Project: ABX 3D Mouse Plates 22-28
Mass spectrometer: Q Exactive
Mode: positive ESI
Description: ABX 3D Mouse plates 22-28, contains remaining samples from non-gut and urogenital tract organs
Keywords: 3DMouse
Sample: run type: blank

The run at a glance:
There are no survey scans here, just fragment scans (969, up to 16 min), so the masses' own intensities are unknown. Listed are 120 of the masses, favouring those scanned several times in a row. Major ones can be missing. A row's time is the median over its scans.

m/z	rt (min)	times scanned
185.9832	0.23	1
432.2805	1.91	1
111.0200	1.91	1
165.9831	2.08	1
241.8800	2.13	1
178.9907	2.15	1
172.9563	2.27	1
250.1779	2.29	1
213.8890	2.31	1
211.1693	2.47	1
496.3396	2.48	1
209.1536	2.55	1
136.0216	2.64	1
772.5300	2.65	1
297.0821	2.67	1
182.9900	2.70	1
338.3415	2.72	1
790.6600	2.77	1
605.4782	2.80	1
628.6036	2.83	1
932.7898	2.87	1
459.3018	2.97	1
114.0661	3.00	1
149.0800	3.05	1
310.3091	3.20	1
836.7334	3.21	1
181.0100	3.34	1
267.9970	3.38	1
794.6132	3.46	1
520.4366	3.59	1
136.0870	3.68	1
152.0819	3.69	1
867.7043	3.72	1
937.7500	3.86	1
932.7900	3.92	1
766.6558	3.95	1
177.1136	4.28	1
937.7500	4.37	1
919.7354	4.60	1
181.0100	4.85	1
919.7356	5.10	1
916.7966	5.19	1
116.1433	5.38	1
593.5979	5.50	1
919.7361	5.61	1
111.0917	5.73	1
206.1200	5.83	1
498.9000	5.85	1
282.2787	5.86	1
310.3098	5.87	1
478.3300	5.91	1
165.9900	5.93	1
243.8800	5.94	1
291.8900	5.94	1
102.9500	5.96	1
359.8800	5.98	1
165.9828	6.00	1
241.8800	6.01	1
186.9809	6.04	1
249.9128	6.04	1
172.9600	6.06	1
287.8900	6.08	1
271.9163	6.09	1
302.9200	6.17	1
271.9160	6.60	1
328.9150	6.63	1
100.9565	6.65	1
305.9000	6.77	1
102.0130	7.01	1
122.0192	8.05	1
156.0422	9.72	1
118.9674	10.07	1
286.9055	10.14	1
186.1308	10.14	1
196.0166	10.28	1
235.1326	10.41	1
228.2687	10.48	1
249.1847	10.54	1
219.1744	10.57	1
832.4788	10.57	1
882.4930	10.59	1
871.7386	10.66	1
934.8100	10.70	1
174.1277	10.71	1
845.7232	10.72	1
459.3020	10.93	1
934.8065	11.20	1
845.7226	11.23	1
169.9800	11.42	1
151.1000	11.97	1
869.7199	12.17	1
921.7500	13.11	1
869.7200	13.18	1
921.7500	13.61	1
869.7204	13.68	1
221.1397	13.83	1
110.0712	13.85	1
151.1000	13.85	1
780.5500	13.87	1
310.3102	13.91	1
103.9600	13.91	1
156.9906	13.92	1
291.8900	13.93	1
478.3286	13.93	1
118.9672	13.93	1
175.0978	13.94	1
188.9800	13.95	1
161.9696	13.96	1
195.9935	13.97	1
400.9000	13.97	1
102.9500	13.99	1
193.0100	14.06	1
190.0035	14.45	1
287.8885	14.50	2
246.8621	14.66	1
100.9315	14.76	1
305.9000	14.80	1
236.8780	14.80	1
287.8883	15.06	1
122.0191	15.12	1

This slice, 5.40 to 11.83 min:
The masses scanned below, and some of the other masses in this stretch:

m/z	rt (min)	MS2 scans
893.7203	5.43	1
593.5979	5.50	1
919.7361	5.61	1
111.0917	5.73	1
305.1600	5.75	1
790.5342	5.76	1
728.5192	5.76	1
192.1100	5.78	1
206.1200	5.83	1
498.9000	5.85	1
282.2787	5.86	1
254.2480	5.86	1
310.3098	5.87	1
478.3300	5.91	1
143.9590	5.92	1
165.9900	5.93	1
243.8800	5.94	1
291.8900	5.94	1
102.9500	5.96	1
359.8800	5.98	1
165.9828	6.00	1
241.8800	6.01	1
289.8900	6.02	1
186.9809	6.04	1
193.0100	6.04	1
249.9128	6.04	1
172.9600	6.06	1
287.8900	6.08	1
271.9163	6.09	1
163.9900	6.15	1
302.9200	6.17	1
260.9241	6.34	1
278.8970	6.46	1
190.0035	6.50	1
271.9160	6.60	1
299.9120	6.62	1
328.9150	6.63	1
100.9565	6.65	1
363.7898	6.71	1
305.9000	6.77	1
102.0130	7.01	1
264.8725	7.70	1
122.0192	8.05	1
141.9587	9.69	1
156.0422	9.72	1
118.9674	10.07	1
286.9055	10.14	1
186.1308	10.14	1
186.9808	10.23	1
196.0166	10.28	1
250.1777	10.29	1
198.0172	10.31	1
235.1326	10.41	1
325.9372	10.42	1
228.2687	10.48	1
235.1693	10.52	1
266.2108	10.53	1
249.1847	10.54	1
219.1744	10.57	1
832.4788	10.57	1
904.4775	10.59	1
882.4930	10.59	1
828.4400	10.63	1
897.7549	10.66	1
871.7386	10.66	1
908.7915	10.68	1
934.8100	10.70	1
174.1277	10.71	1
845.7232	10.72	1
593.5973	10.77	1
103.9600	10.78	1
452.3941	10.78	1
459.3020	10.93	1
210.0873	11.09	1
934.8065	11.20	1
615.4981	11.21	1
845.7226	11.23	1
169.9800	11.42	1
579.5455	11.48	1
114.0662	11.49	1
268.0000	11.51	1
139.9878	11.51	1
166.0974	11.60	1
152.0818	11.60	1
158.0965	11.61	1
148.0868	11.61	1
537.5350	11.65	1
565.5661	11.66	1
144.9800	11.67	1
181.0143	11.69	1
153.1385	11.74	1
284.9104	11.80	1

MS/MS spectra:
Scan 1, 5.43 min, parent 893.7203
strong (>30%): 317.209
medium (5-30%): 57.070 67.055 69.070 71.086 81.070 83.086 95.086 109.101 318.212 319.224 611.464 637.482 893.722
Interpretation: Best ion formula, uncertain: C55H98NaO7+.
Annotated peaks:
  57.070 C4H9+
  67.055 C5H7+
  69.070 C5H9+
  71.086 C5H11+
  81.070 C6H9+
  83.086 C6H11+
  95.086 C7H11+
  109.101 C8H13+
  317.209 C18H30NaO3+
  319.224 C18H32NaO3+
  637.482 C39H66NaO5+
  893.722 C55H98NaO7+ (precursor)

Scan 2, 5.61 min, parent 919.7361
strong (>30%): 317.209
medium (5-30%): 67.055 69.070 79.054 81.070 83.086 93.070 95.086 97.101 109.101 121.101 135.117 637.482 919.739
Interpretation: Best ion formula, uncertain: C57H100NaO7+.
Annotated peaks:
  67.055 C5H7+
  69.070 C5H9+
  79.054 C6H7+
  81.070 C6H9+
  83.086 C6H11+
  93.070 C7H9+
  95.086 C7H11+
  97.101 C7H13+
  109.101 C8H13+
  121.101 C9H13+
  135.117 C10H15+
  317.209 C18H30NaO3+
  919.739 C57H100NaO7+ (precursor)

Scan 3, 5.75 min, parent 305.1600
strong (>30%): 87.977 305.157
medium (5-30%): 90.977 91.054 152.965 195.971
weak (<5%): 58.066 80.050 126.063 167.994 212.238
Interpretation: Small ions: 91.054 C7H7+, 80.050 C5H6N+, 58.066 C3H8N+. No formula scored well. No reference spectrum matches.

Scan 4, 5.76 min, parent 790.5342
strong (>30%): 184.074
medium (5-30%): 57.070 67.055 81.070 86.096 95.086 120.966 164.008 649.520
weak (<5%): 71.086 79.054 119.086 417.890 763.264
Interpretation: Best ion formula, uncertain: C43H78NNaO8P+. Estimated probability 0.77.
Annotated peaks:
  57.070 C4H9+
  67.055 C5H7+
  79.054 C6H7+
  81.070 C6H9+
  86.096 C5H12N+
  95.086 C7H11+
  119.086 C9H11+
  164.008 C2H8NNaO4P+

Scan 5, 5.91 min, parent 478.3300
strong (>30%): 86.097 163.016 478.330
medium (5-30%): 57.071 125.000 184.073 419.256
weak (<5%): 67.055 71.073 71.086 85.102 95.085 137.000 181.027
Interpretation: Lipid LPC 16:0 (C24H50NO7P, [M+H-H2O]+); chains and positions are not fixed. Estimated probability 0.95.
Annotated peaks:
  57.071 C4H9+
  71.086 C5H11+
  85.102 C6H13+
  86.097 C5H12N+
  125.000 C2H6O4P+
  163.016 C5H8O4P+
  184.073 C5H15NO4P+
  419.256 C21H40O6P+
  478.330 C24H49NO6P+ (precursor)

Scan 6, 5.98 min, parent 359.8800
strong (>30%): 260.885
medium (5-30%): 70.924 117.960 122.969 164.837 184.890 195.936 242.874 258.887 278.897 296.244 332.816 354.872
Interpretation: Reads as inorganic or metal-containing ion. Estimated probability 0.80.

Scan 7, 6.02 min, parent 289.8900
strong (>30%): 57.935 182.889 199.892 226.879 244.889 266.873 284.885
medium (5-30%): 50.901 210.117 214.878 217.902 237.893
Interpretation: Reads as inorganic or metal-containing ion. Estimated probability 0.80.

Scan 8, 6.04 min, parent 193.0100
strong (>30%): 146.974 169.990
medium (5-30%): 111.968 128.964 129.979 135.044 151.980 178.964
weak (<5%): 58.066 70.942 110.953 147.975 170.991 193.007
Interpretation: Reads as inorganic or metal-containing ion. Estimated probability 0.80.

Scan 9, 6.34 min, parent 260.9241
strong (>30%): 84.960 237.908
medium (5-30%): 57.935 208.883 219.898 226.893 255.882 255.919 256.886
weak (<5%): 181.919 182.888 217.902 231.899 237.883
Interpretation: Reads as inorganic or metal-containing ion. Estimated probability 0.80.

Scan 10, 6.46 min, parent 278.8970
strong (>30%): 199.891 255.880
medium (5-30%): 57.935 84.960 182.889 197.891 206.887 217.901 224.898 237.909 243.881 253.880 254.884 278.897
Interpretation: Reads as inorganic or metal-containing ion. Estimated probability 0.80.

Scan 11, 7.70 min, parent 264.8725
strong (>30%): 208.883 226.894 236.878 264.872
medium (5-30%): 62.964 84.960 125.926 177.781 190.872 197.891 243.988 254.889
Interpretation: Reads as inorganic or metal-containing ion. Estimated probability 0.80.

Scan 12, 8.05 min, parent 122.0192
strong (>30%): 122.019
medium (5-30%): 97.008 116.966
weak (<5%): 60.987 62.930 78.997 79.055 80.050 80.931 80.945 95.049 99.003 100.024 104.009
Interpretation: Precursor loses H2O to 104.009. No formula scored well. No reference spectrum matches.

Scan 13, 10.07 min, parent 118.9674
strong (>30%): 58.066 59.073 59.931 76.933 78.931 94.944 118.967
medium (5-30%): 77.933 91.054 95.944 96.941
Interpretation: Reads as inorganic or metal-containing ion. Estimated probability 0.80.

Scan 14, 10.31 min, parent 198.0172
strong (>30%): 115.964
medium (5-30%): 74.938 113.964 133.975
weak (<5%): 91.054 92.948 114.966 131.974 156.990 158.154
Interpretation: Reads as inorganic or metal-containing ion. Estimated probability 0.80.

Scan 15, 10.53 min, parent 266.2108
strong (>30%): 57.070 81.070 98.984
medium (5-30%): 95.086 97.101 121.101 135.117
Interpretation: Best ion formula, uncertain: C16H28NO2+. This scan alone may not settle the call. Estimated probability 0.89.
Annotated peaks:
  57.070 C4H9+
  81.070 C6H9+
  95.086 C7H11+
  97.101 C7H13+
  121.101 C9H13+
  135.117 C10H15+

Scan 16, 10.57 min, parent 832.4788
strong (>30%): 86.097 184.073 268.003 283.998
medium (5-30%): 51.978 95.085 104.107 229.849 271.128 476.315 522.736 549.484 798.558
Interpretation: Small ions: 104.107 C5H14NO+, 95.085 C7H11+, 86.097 C5H12N+. No formula scored well. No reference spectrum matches.

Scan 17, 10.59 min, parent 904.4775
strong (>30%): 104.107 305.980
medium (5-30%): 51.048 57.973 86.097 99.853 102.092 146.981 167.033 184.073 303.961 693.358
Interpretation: Small ions: 104.107 C5H14NO+, 102.092 C5H12NO+, 86.097 C5H12N+. No formula scored well. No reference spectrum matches.

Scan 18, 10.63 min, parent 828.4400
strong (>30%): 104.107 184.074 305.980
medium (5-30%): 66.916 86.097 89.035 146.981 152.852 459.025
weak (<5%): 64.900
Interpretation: Small ions: 104.107 C5H14NO+, 86.097 C5H12N+. No formula scored well. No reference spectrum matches.

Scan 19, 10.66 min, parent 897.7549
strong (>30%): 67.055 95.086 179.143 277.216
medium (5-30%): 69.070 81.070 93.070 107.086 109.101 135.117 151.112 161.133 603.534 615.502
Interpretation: Small ions: 161.133 C12H17+, 135.117 C10H15+, 109.101 C8H13+, 107.086 C8H11+, 95.086 C7H11+, 93.070 C7H9+, 81.070 C6H9+, 69.070 C5H9+, 67.055 C5H7+. No formula scored well. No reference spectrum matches.

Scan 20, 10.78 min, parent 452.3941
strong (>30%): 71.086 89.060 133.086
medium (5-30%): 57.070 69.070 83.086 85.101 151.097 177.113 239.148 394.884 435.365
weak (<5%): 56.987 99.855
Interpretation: Ion C24H54NO6+, likely [M+NH4]+ of C24H50O6; structure open. Estimated probability 0.98. Likely class: Organooxygen compounds.
Candidates for C24H50O6 [M+NH4]+, with the chance of each:
  54% CCCCCCCCCCCCCCOCCOCCOCCOCCOCCO
  46% none of these
Annotated peaks:
  57.070 C4H9+
  69.070 C5H9+
  71.086 C5H11+
  83.086 C6H11+
  85.101 C6H13+
  151.097 C6H15O4+
  239.148 C10H23O6+

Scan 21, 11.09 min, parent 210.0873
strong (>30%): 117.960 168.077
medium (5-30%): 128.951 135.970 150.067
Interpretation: Composition C9H12N3O3+; not identified further. Estimated probability 0.99.
Annotated peaks:
  150.067 C7H8N3O+
  168.077 C7H10N3O2+

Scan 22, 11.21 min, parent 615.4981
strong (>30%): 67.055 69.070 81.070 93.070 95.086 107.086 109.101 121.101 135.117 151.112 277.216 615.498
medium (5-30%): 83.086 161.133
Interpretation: Formula only (level 4): ion C39H67O5+; adduct uncertain.
Annotated peaks:
  67.055 C5H7+
  69.070 C5H9+
  81.070 C6H9+
  83.086 C6H11+
  93.070 C7H9+
  95.086 C7H11+
  107.086 C8H11+
  109.101 C8H13+
  121.101 C9H13+
  135.117 C10H15+
  151.112 C10H15O+
  161.133 C12H17+
  277.216 C18H29O2+
  615.498 C39H67O5+ (precursor)

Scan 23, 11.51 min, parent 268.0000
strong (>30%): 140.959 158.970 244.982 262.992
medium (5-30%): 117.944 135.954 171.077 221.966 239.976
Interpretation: Reads as inorganic or metal-containing ion. Estimated probability 0.80.

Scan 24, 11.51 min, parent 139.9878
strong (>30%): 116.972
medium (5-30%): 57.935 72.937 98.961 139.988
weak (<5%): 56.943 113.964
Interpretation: Reads as inorganic or metal-containing ion. Estimated probability 0.80.

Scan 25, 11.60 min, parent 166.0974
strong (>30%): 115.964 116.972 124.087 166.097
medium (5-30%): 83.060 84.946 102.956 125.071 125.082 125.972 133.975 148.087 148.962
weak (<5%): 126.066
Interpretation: Composition C8H12N3O+; not identified further. This scan alone may not settle the call. Some main peaks are unassigned, so the spectrum may be mixed.

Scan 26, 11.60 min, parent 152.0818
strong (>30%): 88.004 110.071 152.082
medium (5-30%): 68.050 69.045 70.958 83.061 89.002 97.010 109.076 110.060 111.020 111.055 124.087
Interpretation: Best ion formula, uncertain: C7H10N3O+. Estimated probability 0.75.
Annotated peaks:
  68.050 C4H6N+
  69.045 C3H5N2+
  83.061 C4H7N2+
  109.076 C6H9N2+
  110.060 C6H8NO+
  110.071 C5H8N3+
  111.055 C5H7N2O+
  124.087 C6H10N3+
  152.082 C7H10N3O+ (precursor)

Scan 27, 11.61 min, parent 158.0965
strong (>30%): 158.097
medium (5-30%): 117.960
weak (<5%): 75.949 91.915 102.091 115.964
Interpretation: Reads as inorganic or metal-containing ion. This scan alone may not settle the call. Estimated probability 0.76.

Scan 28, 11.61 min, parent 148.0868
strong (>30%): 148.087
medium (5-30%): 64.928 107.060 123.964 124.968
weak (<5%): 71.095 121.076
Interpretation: Best ion formula, uncertain: C8H10N3+.

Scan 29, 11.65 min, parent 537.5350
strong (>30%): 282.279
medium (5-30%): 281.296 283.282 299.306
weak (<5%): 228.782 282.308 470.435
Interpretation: Tentatively N-[2-(hexadecanoylamino)ethyl]hexadecanamide, CCCCCCCCCCCCCCCC(=O)NCCNC(=O)CCCCCCCCCCCCCCC or a related isomer (C34H68N2O2, [M+H]+). Estimated probability 0.51.
Candidates for C34H68N2O2 [M+H]+, with the chance of each:
  42% N-[2-(hexadecanoylamino)ethyl]hexadecanamide, CCCCCCCCCCCCCCCC(=O)NCCNC(=O)CCCCCCCCCCCCCCC
  58% none of these
Annotated peaks:
  281.296 C18H37N2+
  282.279 C18H36NO+
  299.306 C18H39N2O+

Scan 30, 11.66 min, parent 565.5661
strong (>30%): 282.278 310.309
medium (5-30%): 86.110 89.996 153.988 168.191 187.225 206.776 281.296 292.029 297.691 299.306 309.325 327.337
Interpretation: Tentatively N-[2-(hexadecanoylamino)ethyl]octadecanamide, CCCCCCCCCCCCCCCCCC(=O)NCCNC(=O)CCCCCCCCCCCCCCC or a related isomer (C36H72N2O2, [M+H]+). Estimated probability 0.52.
Candidates for C36H72N2O2 [M+H]+, with the chance of each:
  42% N-[2-(hexadecanoylamino)ethyl]octadecanamide, CCCCCCCCCCCCCCCCCC(=O)NCCNC(=O)CCCCCCCCCCCCCCC
  58% none of these
Annotated peaks:
  281.296 C18H37N2+
  282.278 C18H36NO+
  299.306 C18H39N2O+
  309.325 C20H41N2+
  310.309 C20H40NO+
  327.337 C20H43N2O+

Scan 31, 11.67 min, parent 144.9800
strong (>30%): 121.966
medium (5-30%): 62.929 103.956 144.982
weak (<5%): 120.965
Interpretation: Reads as inorganic or metal-containing ion. This scan alone may not settle the call. Estimated probability 0.78.

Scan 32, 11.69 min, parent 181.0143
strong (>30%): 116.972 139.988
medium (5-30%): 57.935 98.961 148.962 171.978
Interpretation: Reads as inorganic or metal-containing ion. Estimated probability 0.80.

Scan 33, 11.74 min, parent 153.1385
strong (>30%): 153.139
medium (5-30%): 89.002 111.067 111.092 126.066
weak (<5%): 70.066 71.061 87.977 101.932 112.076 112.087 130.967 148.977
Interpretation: Composition C9H17N2+; not identified further. Another ion of the same compound would help confirm this.

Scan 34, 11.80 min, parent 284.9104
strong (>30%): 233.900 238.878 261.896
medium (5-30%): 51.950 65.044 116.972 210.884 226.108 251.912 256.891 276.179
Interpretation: Reads as inorganic or metal-containing ion. Estimated probability 0.80.

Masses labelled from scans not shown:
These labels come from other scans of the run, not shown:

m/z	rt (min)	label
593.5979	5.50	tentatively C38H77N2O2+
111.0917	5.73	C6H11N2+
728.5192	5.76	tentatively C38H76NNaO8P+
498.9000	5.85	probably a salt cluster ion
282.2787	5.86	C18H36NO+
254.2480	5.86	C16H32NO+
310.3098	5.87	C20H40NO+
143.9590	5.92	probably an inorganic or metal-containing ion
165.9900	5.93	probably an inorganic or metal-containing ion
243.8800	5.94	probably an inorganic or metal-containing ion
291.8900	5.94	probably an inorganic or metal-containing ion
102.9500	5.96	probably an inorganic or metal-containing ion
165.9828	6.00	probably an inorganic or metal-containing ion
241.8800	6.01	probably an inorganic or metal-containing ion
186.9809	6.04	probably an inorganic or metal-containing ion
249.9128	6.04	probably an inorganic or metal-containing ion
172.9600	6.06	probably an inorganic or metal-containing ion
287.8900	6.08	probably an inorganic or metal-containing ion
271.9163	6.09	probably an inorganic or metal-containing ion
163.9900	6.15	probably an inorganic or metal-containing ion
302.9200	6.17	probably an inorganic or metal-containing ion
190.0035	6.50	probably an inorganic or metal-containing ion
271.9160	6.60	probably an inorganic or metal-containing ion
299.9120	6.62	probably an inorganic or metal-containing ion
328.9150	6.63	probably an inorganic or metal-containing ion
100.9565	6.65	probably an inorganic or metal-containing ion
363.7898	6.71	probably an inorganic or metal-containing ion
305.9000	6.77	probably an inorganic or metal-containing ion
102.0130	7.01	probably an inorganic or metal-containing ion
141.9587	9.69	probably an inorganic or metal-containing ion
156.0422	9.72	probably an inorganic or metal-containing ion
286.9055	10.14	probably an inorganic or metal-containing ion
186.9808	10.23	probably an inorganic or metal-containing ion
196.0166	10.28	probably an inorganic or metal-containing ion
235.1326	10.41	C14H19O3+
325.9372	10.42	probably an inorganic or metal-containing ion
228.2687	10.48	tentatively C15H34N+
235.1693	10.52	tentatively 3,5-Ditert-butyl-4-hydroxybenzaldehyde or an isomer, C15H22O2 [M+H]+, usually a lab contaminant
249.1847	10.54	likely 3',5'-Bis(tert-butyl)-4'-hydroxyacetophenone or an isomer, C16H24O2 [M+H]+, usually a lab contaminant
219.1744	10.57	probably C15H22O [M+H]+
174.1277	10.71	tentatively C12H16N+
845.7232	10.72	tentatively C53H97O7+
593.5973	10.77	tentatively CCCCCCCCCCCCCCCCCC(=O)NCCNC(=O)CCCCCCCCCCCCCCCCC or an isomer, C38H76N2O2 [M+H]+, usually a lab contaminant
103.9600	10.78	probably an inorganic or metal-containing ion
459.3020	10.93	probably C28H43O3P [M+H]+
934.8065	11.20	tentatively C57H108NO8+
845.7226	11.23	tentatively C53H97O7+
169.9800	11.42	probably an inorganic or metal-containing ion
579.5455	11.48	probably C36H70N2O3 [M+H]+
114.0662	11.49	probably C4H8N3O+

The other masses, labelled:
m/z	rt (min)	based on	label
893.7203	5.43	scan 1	tentatively C55H98NaO7+
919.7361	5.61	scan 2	tentatively C57H100NaO7+
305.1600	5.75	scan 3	no label
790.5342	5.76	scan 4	tentatively C43H78NNaO8P+
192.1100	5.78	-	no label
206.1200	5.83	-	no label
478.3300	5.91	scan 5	LPC 16:0, C24H50NO7P [M+H-H2O]+
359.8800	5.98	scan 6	probably an inorganic or metal-containing ion
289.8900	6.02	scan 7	probably an inorganic or metal-containing ion
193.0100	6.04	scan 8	probably an inorganic or metal-containing ion
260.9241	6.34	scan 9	probably an inorganic or metal-containing ion
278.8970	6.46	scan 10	probably an inorganic or metal-containing ion
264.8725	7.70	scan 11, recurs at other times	probably an inorganic or metal-containing ion (perhaps background, or a peak's tail)
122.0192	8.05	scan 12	no label
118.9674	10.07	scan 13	probably an inorganic or metal-containing ion
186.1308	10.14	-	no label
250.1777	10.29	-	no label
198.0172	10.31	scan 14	probably an inorganic or metal-containing ion
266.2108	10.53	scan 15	tentatively C16H28NO2+
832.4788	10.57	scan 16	no label
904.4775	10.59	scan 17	no label
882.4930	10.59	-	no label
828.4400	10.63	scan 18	no label
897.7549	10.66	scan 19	no label
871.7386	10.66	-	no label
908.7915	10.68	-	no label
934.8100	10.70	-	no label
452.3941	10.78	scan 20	probably C24H50O6 [M+NH4]+
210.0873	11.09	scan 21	C9H12N3O3+
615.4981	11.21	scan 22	C39H67O5+
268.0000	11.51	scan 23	probably an inorganic or metal-containing ion
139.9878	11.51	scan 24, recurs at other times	probably an inorganic or metal-containing ion (perhaps background, or a peak's tail)
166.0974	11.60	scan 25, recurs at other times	probably C8H12N3O+ (the spectrum may be mixed) (perhaps background, or a peak's tail)
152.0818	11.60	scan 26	tentatively C7H10N3O+
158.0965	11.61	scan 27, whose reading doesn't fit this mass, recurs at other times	no label (perhaps background, or a peak's tail)
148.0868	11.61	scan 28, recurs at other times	tentatively C8H10N3+ (perhaps background, or a peak's tail)
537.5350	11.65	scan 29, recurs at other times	tentatively N-[2-(hexadecanoylamino)ethyl]hexadecanamide or an isomer, C34H68N2O2 [M+H]+, usually a lab contaminant (perhaps background, or a peak's tail)
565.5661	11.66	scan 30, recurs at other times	tentatively N-[2-(hexadecanoylamino)ethyl]octadecanamide or an isomer, C36H72N2O2 [M+H]+, usually a lab contaminant (perhaps background, or a peak's tail)
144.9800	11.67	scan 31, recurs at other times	probably an inorganic or metal-containing ion (perhaps background, or a peak's tail)
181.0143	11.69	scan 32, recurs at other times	probably an inorganic or metal-containing ion (perhaps background, or a peak's tail)
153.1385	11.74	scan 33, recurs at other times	probably C9H17N2+ (perhaps background, or a peak's tail)
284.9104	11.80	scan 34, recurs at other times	probably an inorganic or metal-containing ion (perhaps background, or a peak's tail)